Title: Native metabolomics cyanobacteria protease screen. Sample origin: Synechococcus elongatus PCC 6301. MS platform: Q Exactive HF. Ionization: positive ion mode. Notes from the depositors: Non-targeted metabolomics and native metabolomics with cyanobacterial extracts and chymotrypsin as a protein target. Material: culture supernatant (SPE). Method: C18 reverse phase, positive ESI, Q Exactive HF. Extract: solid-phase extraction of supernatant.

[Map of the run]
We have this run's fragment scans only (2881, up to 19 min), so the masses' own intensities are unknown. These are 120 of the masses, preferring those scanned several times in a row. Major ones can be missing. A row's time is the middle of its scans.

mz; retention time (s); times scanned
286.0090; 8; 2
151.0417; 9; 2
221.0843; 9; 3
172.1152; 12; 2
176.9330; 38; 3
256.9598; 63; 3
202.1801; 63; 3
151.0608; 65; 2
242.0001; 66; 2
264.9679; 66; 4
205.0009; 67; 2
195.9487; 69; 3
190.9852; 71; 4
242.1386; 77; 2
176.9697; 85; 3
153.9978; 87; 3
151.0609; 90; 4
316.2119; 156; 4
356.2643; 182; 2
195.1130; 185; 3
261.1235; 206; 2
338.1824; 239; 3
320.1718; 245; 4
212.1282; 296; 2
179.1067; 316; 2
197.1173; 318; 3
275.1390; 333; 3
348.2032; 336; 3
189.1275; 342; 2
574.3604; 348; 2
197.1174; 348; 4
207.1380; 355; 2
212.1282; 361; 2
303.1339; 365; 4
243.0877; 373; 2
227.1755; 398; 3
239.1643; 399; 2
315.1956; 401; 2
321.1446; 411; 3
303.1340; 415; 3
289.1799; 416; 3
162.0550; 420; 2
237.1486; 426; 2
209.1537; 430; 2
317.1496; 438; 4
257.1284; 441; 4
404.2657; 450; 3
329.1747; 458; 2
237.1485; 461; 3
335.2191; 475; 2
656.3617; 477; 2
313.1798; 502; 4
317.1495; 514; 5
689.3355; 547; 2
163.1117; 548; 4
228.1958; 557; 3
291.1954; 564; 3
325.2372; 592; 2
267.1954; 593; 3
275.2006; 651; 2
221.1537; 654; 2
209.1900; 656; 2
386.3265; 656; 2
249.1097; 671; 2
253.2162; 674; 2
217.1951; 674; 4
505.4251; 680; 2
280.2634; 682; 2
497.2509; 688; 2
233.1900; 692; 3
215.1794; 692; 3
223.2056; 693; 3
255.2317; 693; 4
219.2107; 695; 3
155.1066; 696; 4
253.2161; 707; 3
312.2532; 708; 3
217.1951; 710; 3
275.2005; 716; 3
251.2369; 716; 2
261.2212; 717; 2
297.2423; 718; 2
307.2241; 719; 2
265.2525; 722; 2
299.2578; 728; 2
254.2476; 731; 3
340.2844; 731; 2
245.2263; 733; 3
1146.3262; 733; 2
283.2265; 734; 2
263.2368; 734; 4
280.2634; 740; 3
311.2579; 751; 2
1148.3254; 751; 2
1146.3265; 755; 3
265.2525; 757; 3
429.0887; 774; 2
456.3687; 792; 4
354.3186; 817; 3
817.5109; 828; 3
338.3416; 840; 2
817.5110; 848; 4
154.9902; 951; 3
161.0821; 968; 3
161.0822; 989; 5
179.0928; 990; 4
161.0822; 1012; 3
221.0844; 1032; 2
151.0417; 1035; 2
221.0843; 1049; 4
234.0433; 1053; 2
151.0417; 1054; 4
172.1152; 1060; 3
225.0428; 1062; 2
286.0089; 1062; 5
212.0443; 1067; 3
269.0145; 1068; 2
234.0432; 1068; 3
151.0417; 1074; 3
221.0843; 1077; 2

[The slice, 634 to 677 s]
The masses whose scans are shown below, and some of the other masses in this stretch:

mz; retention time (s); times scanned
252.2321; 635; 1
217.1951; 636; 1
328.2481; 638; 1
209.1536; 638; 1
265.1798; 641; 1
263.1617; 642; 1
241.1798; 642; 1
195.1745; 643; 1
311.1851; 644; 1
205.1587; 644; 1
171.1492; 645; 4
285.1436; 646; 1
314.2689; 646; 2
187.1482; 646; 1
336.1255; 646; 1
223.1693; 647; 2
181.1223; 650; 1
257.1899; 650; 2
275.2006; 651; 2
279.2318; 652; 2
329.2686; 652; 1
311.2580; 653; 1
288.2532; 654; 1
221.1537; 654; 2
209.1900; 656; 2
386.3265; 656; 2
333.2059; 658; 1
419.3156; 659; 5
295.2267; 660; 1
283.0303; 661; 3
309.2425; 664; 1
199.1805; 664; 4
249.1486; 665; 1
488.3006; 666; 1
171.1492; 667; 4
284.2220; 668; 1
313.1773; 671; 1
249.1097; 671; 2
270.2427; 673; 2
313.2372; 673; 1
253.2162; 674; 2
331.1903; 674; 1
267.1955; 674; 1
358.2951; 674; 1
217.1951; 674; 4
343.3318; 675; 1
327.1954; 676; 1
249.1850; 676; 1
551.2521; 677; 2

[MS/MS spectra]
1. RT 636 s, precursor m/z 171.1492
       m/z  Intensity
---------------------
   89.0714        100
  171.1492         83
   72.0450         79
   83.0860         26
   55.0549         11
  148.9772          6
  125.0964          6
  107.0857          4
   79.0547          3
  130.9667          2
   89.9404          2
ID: Ion C9H19N2O+, likely [M+H]+ of C9H18N2O; structure open. Estimated probability 0.89.
Fragment ions:
- 55.0549 C4H7+
- 72.0450 C3H6NO+
- 83.0860 C6H11+
- 89.0714 C3H9N2O+
- 107.0857 C8H11+
- 125.0964 C8H13O+
- 171.1492 C9H19N2O+ (precursor)
Chance of each structure for C9H18N2O [M+H]+:
- 3-Cyclohexyl-1,1-dimethylurea, CN(C)C(=O)NC1CCCCC1 28%
- something else 72%

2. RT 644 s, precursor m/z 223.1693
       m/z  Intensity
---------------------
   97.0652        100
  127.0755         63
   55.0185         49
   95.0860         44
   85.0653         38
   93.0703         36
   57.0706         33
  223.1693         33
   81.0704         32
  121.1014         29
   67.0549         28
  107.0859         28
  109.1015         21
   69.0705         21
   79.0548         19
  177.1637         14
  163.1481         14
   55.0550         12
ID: Ion formula C14H23O2+; adduct and structure open. Estimated probability 1.00.
Fragment ions:
- 55.0185 C3H3O+
- 55.0550 C4H7+
- 57.0706 C4H9+
- 67.0549 C5H7+
- 69.0705 C5H9+
- 79.0548 C6H7+
- 81.0704 C6H9+
- 85.0653 C5H9O+
- 93.0703 C7H9+
- 95.0860 C7H11+
- 97.0652 C6H9O+
- 107.0859 C8H11+
- 109.1015 C8H13+
- 121.1014 C9H13+
- 127.0755 C7H11O2+
- 163.1481 C12H19+
- 177.1637 C13H21+
- 223.1693 C14H23O2+ (precursor)

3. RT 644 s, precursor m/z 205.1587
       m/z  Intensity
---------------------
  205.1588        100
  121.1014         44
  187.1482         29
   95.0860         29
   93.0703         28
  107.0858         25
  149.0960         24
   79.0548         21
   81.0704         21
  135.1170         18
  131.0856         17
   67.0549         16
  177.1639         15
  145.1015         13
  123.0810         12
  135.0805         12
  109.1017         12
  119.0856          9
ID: Ion formula C14H21O+; adduct and structure open. Estimated probability 1.00.
Fragment ions:
- 67.0549 C5H7+
- 79.0548 C6H7+
- 81.0704 C6H9+
- 93.0703 C7H9+
- 95.0860 C7H11+
- 107.0858 C8H11+
- 109.1017 C8H13+
- 119.0856 C9H11+
- 121.1014 C9H13+
- 123.0810 C8H11O+
- 131.0856 C10H11+
- 135.0805 C9H11O+
- 135.1170 C10H15+
- 145.1015 C11H13+
- 149.0960 C10H13O+
- 177.1639 C13H21+
- 187.1482 C14H19+
- 205.1588 C14H21O+ (precursor)
Chance of each structure for C14H20O [M+H]+:
- tetradeca-2,4,6,8-tetraenal, CCCCCC=CC=CC=CC=CC=O 8%
- something else 92%

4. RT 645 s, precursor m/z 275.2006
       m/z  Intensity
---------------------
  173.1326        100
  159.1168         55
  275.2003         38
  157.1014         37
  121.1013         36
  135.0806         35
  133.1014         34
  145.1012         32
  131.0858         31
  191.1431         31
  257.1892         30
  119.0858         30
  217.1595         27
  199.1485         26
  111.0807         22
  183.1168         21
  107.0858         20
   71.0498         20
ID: Ion formula C18H27O2+; adduct and structure open. Estimated probability 1.00. Likely class: Prenol lipids.
Fragment ions:
- 71.0498 C4H7O+
- 107.0858 C8H11+
- 111.0807 C7H11O+
- 119.0858 C9H11+
- 121.1013 C9H13+
- 131.0858 C10H11+
- 133.1014 C10H13+
- 135.0806 C9H11O+
- 145.1012 C11H13+
- 157.1014 C12H13+
- 159.1168 C12H15+
- 173.1326 C13H17+
- 191.1431 C13H19O+
- 199.1485 C15H19+
- 217.1595 C15H21O+
- 275.2003 C18H27O2+ (precursor)

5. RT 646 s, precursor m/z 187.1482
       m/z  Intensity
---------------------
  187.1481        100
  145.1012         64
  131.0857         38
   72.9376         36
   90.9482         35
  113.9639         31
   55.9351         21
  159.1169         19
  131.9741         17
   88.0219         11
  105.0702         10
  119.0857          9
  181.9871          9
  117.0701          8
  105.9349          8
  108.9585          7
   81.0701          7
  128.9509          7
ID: Ion formula C14H19+; adduct and structure open. Another ion of the same compound would help confirm this.

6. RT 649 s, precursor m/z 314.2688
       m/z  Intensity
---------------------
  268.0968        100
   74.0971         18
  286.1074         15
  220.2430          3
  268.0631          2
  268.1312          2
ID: Tentative composition C18H36NO3+. Much of the strong signal is not assigned to this ion.

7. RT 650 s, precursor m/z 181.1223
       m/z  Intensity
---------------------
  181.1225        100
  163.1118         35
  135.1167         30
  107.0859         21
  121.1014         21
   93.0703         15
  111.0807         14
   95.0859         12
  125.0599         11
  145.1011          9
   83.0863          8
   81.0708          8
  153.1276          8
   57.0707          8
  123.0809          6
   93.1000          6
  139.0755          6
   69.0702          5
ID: [M+H]+ of C11H16O2, probably Dihydroactinidiolide, CC1(C)CCCC2(C)OC(=O)C=C12. Estimated probability 0.80. Likely class: Benzofurans.
Fragment ions:
- 57.0707 C4H9+
- 69.0702 C5H9+
- 81.0708 C6H9+
- 83.0863 C6H11+
- 93.0703 C7H9+
- 95.0859 C7H11+
- 107.0859 C8H11+
- 111.0807 C7H11O+
- 121.1014 C9H13+
- 123.0809 C8H11O+
- 125.0599 C7H9O2+
- 135.1167 C10H15+
- 139.0755 C8H11O2+
- 145.1011 C11H13+
- 153.1276 C10H17O+
- 163.1118 C11H15O+
- 181.1225 C11H17O2+ (precursor)
Chance of each structure for C11H16O2 [M+H]+:
- Dihydroactinidiolide, CC1(C)CCCC2(C)OC(=O)C=C12 80%
- something else 20%

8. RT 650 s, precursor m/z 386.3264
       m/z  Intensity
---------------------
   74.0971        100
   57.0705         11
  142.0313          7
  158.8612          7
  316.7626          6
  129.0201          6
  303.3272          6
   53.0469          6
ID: Ion formula C22H44NO4+; adduct and structure open. This scan alone may not settle the call. Estimated probability 0.97.
Fragment ions:
- 57.0705 C4H9+
- 74.0971 C4H12N+

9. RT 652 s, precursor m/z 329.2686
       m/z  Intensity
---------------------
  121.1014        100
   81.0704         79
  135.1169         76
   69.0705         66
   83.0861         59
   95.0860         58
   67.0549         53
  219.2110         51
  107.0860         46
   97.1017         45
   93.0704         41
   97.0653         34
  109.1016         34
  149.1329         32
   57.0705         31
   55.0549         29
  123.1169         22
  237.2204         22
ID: Lipid MG 16:1 (C19H36O4, [M+H]+); chains and positions are not fixed. Estimated probability 0.98.
Fragment ions:
- 55.0549 C4H7+
- 57.0705 C4H9+
- 67.0549 C5H7+
- 69.0705 C5H9+
- 81.0704 C6H9+
- 83.0861 C6H11+
- 93.0704 C7H9+
- 95.0860 C7H11+
- 97.0653 C6H9O+
- 97.1017 C7H13+
- 107.0860 C8H11+
- 109.1016 C8H13+
- 121.1014 C9H13+
- 123.1169 C9H15+
- 135.1169 C10H15+
- 149.1329 C11H17+
- 219.2110 C16H27+

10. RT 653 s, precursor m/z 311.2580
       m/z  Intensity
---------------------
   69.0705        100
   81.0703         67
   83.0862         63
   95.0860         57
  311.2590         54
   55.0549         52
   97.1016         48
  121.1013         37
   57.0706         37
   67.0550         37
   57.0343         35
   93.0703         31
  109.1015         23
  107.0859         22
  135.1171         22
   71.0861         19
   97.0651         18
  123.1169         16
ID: Comes out with scan 9, and the two masses fit one molecule, C19H36O4, as [M+H]+ there and [M+H-H2O]+ here. So this ion is probably C19H35O3+.
Fragment ions:
- 55.0549 C4H7+
- 57.0343 C3H5O+
- 57.0706 C4H9+
- 67.0550 C5H7+
- 69.0705 C5H9+
- 71.0861 C5H11+
- 81.0703 C6H9+
- 83.0862 C6H11+
- 93.0703 C7H9+
- 95.0860 C7H11+
- 97.0651 C6H9O+
- 97.1016 C7H13+
- 107.0859 C8H11+
- 109.1015 C8H13+
- 121.1013 C9H13+
- 123.1169 C9H15+
- 135.1171 C10H15+
- 311.2590 C19H35O3+ (precursor)

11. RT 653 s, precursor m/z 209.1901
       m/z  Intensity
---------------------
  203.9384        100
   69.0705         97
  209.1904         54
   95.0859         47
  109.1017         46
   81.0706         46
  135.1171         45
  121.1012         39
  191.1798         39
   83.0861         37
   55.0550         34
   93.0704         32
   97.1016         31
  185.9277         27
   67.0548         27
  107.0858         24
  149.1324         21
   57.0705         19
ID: Ion formula C14H25O+; adduct and structure open. Estimated probability 1.00. Likely class: Fatty Acyls.
Fragment ions:
- 55.0550 C4H7+
- 57.0705 C4H9+
- 67.0548 C5H7+
- 69.0705 C5H9+
- 81.0706 C6H9+
- 83.0861 C6H11+
- 93.0704 C7H9+
- 95.0859 C7H11+
- 97.1016 C7H13+
- 107.0858 C8H11+
- 109.1017 C8H13+
- 121.1012 C9H13+
- 135.1171 C10H15+
- 149.1324 C11H17+
- 191.1798 C14H23+
- 209.1904 C14H25O+ (precursor)

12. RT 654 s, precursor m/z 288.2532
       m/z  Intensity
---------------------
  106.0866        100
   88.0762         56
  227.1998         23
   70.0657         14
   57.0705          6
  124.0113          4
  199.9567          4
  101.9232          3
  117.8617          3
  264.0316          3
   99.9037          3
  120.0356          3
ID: C16H33NO3, seen as [M+H]+. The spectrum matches Lauryl diethanolamide, CCCCCCCCCCCC(=O)N(CCO)CCO (MSI level 2). Branching and double-bond position are not determined by this spectrum. (Lipids and lipid-like molecules > Fatty Acyls).
Fragment ions:
- 57.0705 C4H9+
- 70.0657 C4H8N+
- 88.0762 C4H10NO+
- 106.0866 C4H12NO2+

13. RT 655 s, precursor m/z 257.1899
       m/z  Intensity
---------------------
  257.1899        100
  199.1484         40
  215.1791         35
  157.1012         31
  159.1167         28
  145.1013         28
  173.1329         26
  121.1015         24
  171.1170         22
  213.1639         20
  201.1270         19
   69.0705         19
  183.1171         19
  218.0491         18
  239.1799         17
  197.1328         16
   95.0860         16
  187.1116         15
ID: Ion formula C18H25O+; adduct and structure open. Estimated probability 1.00. Likely class: Prenol lipids.
Fragment ions:
- 69.0705 C5H9+
- 95.0860 C7H11+
- 121.1015 C9H13+
- 145.1013 C11H13+
- 157.1012 C12H13+
- 159.1167 C12H15+
- 171.1170 C13H15+
- 173.1329 C13H17+
- 183.1171 C14H15+
- 187.1116 C13H15O+
- 197.1328 C15H17+
- 199.1484 C15H19+
- 201.1270 C14H17O+
- 213.1639 C16H21+
- 215.1791 C16H23+
- 239.1799 C18H23+
- 257.1899 C18H25O+ (precursor)

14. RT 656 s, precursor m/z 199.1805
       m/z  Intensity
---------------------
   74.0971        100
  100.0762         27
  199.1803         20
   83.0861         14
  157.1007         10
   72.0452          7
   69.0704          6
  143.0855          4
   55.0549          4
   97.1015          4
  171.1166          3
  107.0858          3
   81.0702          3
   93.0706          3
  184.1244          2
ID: Tentatively 3-cyclohexyl-1,1-diethylurea, CCN(CC)C(=O)NC1CCCCC1 or a related isomer (C11H22N2O, [M+H]+). Estimated probability 0.50. Likely class: Organic carbonic acids and derivatives.
Fragment ions:
- 69.0704 C5H9+
- 72.0452 C3H6NO+
- 74.0971 C4H12N+
- 83.0861 C6H11+
- 100.0762 C5H10NO+
- 199.1803 C11H23N2O+ (precursor)
Chance of each structure for C11H22N2O [M+H]+:
- 3-cyclohexyl-1,1-diethylurea, CCN(CC)C(=O)NC1CCCCC1 27%
- something else 73%

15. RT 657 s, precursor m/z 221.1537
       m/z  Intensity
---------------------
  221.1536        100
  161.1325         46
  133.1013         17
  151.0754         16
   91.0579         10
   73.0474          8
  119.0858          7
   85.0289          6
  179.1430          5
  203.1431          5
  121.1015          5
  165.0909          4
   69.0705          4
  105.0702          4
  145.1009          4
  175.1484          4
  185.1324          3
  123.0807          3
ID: Ion formula C14H21O2+; adduct and structure open. Estimated probability 1.00.
Fragment ions:
- 69.0705 C5H9+
- 85.0289 C4H5O2+
- 105.0702 C8H9+
- 119.0858 C9H11+
- 121.1015 C9H13+
- 123.0807 C8H11O+
- 133.1013 C10H13+
- 145.1009 C11H13+
- 151.0754 C9H11O2+
- 161.1325 C12H17+
- 165.0909 C10H13O2+
- 175.1484 C13H19+
- 179.1430 C12H19O+
- 185.1324 C14H17+
- 203.1431 C14H19O+
- 221.1536 C14H21O2+ (precursor)

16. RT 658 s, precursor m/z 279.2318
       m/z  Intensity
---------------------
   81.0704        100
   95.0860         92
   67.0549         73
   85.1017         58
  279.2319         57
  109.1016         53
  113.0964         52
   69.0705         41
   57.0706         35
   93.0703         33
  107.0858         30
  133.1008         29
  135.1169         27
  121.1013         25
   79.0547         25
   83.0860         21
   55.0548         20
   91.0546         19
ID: Ion formula C18H31O2+; adduct and structure open. Estimated probability 1.00. Likely class: Fatty Acyls.
Fragment ions:
- 55.0548 C4H7+
- 57.0706 C4H9+
- 67.0549 C5H7+
- 69.0705 C5H9+
- 79.0547 C6H7+
- 81.0704 C6H9+
- 83.0860 C6H11+
- 85.1017 C6H13+
- 91.0546 C7H7+
- 93.0703 C7H9+
- 95.0860 C7H11+
- 107.0858 C8H11+
- 109.1016 C8H13+
- 113.0964 C7H13O+
- 121.1013 C9H13+
- 133.1008 C10H13+
- 135.1169 C10H15+
- 279.2319 C18H31O2+ (precursor)

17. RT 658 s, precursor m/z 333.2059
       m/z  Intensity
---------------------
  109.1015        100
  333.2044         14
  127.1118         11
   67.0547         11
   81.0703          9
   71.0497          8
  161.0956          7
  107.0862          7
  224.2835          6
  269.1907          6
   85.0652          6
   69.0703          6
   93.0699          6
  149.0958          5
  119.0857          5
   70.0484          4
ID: Ion formula C20H29O4+; adduct and structure open. Estimated probability 1.00.
Fragment ions:
- 67.0547 C5H7+
- 69.0703 C5H9+
- 71.0497 C4H7O+
- 81.0703 C6H9+
- 85.0652 C5H9O+
- 93.0699 C7H9+
- 107.0862 C8H11+
- 109.1015 C8H13+
- 119.0857 C9H11+
- 127.1118 C8H15O+
- 149.0958 C10H13O+
- 161.0956 C11H13O+
- 269.1907 C19H25O+
- 333.2044 C20H29O4+ (precursor)

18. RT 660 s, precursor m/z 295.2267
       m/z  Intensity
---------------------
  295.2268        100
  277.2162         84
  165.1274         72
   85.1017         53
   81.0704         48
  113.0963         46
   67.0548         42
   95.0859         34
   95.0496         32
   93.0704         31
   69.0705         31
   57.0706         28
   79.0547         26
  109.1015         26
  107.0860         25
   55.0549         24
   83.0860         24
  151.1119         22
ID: Ion C18H31O3+, likely [M+H]+ of C18H30O3; structure open. Estimated probability 0.70.
Fragment ions:
- 55.0549 C4H7+
- 57.0706 C4H9+
- 67.0548 C5H7+
- 69.0705 C5H9+
- 79.0547 C6H7+
- 81.0704 C6H9+
- 83.0860 C6H11+
- 85.1017 C6H13+
- 93.0704 C7H9+
- 95.0496 C6H7O+
- 95.0859 C7H11+
- 107.0860 C8H11+
- 109.1015 C8H13+
- 113.0963 C7H13O+
- 151.1119 C10H15O+
- 165.1274 C11H17O+
- 277.2162 C18H29O2+
- 295.2268 C18H31O3+ (precursor)
Chance of each structure for C18H30O3 [M+H]+:
- 8-(5-hexylfuran-2-yl)octanoic acid, CCCCCCc1ccc(CCCCCCCC(=O)O)o1 23%
- something else 77%

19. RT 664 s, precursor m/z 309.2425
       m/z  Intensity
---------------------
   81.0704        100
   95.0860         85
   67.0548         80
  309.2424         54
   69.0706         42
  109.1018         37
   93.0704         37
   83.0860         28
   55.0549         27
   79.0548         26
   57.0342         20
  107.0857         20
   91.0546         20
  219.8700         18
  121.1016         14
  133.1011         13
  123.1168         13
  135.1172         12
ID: Tentatively the lipid MG 16:2 (C19H34O4, [M+H-H2O]+). Estimated probability 0.58.
Fragment ions:
- 55.0549 C4H7+
- 57.0342 C3H5O+
- 67.0548 C5H7+
- 69.0706 C5H9+
- 79.0548 C6H7+
- 81.0704 C6H9+
- 83.0860 C6H11+
- 91.0546 C7H7+
- 93.0704 C7H9+
- 95.0860 C7H11+
- 107.0857 C8H11+
- 109.1018 C8H13+
- 121.1016 C9H13+
- 123.1168 C9H15+
- 133.1011 C10H13+
- 135.1172 C10H15+
- 309.2424 C19H33O3+ (precursor)

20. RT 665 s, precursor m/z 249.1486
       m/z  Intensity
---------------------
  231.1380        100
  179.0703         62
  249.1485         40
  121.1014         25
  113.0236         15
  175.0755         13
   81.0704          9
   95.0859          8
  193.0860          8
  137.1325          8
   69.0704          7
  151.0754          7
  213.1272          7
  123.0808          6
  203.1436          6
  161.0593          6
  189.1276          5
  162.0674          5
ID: Ion C15H21O3+, likely [M+H]+ of C15H20O3; structure open. Estimated probability 0.77.
Fragment ions:
- 69.0704 C5H9+
- 81.0704 C6H9+
- 95.0859 C7H11+
- 113.0236 C5H5O3+
- 121.1014 C9H13+
- 123.0808 C8H11O+
- 137.1325 C10H17+
- 151.0754 C9H11O2+
- 161.0593 C10H9O2+
- 175.0755 C11H11O2+
- 179.0703 C10H11O3+
- 189.1276 C13H17O+
- 193.0860 C11H13O3+
- 203.1436 C14H19O+
- 213.1272 C15H17O+
- 231.1380 C15H19O2+
- 249.1485 C15H21O3+ (precursor)

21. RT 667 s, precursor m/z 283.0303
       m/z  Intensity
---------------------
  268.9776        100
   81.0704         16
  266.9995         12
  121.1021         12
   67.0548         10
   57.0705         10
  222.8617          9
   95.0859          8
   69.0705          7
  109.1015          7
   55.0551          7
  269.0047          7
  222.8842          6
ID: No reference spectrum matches. Formula: undetermined. Low-mass fragments fit 81.0704 C6H9+, 69.0705 C5H9+, 67.0548 C5H7+, 57.0705 C4H9+.

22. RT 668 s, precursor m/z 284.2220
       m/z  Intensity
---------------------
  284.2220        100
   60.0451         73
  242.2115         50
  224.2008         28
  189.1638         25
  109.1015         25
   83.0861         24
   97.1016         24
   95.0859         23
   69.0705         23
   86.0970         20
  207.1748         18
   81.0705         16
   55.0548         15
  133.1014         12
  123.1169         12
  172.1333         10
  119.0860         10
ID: Ion formula C16H30NO3+; adduct and structure open. Estimated probability 0.99.
Fragment ions:
- 55.0548 C4H7+
- 60.0451 C2H6NO+
- 69.0705 C5H9+
- 81.0705 C6H9+
- 83.0861 C6H11+
- 86.0970 C5H12N+
- 95.0859 C7H11+
- 97.1016 C7H13+
- 109.1015 C8H13+
- 119.0860 C9H11+
- 123.1169 C9H15+
- 133.1014 C10H13+
- 172.1333 C9H18NO2+
- 189.1638 C14H21+
- 207.1748 C14H23O+
- 224.2008 C14H26NO+
- 242.2115 C14H28NO2+
- 284.2220 C16H30NO3+ (precursor)

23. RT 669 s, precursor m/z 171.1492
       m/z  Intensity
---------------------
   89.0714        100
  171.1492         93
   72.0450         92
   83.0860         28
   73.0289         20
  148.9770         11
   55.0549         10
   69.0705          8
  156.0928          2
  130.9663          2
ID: Ion C9H19N2O+, likely [M+H]+ of C9H18N2O; structure open. Estimated probability 0.89.
Fragment ions:
- 55.0549 C4H7+
- 69.0705 C5H9+
- 72.0450 C3H6NO+
- 83.0860 C6H11+
- 89.0714 C3H9N2O+
- 171.1492 C9H19N2O+ (precursor)
Chance of each structure for C9H18N2O [M+H]+:
- 3-Cyclohexyl-1,1-dimethylurea, CN(C)C(=O)NC1CCCCC1 28%
- something else 72%

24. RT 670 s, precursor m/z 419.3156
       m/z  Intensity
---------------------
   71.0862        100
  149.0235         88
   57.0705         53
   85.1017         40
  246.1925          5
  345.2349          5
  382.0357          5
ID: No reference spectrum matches. Formula: undetermined. Low-mass fragments fit 149.0235 C8H5O3+, 85.1017 C6H13+, 71.0862 C5H11+. Possible markers: 149.0235 (phthalate).

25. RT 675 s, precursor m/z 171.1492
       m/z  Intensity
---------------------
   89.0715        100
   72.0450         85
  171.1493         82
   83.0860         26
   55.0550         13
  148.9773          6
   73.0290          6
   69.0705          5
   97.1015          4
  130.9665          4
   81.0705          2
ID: Ion C9H19N2O+, likely [M+H]+ of C9H18N2O; structure open. Estimated probability 0.89.
Fragment ions:
- 55.0550 C4H7+
- 69.0705 C5H9+
- 72.0450 C3H6NO+
- 83.0860 C6H11+
- 89.0715 C3H9N2O+
- 171.1493 C9H19N2O+ (precursor)
Chance of each structure for C9H18N2O [M+H]+:
- 3-Cyclohexyl-1,1-dimethylurea, CN(C)C(=O)NC1CCCCC1 28%
- something else 72%

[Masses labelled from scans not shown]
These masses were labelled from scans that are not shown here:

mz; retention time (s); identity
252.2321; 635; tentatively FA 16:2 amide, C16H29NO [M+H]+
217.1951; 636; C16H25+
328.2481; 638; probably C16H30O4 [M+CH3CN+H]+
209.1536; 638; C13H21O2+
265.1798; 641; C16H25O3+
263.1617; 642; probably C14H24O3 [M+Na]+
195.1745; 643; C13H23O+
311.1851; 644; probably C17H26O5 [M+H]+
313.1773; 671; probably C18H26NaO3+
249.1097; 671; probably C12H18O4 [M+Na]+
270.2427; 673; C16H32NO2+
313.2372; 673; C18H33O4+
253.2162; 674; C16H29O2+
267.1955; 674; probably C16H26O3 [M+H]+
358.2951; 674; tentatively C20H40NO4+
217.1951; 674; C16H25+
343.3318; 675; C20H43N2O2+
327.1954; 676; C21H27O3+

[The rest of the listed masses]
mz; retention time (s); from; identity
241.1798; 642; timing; probably [M+H]+ of the molecule that gives 263.1617 (C14H24O3)
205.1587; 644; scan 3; C14H21O+
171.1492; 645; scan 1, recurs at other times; probably C9H18N2O [M+H]+ (perhaps background, or a peak's tail)
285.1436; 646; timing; probably [M+2Na-H]+ of the molecule that gives 263.1617 (C14H24O3)
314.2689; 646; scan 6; tentatively C18H36NO3+ (the spectrum may be mixed)
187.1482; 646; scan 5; probably C14H19+
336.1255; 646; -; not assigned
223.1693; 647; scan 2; C14H23O2+
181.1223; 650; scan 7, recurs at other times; likely Dihydroactinidiolide, C11H16O2 [M+H]+ (perhaps background, or a peak's tail)
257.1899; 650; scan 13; C18H25O+
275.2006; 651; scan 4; C18H27O2+
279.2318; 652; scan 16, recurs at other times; C18H31O2+ (perhaps background, or a peak's tail)
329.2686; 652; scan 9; MG 16:1, C19H36O4 [M+H]+
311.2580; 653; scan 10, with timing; probably [M+H-H2O]+ of the molecule that gives 329.2686 (MG 16:1)
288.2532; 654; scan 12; putatively Lauryl diethanolamide or an isomer, C16H33NO3 [M+H]+, usually a lab contaminant
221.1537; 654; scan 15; C14H21O2+
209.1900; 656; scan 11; C14H25O+
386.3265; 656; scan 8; probably C22H44NO4+
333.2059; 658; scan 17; C20H29O4+
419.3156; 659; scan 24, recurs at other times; not assigned (perhaps background, or a peak's tail)
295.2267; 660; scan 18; probably C18H30O3 [M+H]+
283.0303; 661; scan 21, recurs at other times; not assigned (perhaps background, or a peak's tail)
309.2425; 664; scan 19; tentatively MG 16:2, C19H34O4 [M+H-H2O]+
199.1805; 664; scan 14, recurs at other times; tentatively 3-cyclohexyl-1,1-diethylurea or an isomer, C11H22N2O [M+H]+ (perhaps background, or a peak's tail)
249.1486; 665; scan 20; probably C15H20O3 [M+H]+
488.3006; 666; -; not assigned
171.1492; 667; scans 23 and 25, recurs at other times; probably C9H18N2O [M+H]+ (perhaps background, or a peak's tail)
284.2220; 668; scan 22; C16H30NO3+
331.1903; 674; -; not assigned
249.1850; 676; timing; probably [M+H-H2O]+ of the molecule that gives 267.1955 (C16H26O3)
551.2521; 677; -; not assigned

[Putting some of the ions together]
- At 642 s, 3 masses probably come from one molecule, C14H24O3: 263.1617 [M+Na]+, 241.1798 [M+H]+ and 285.1436 [M+2Na-H]+.
- At 652 s, 2 masses probably come from one molecule, MG 16:1 (C19H36O4): 329.2686 [M+H]+ and 311.2580 [M+H-H2O]+.
- At 674 s, 2 masses probably come from one molecule, C16H26O3: 267.1955 [M+H]+ and 249.1850 [M+H-H2O]+.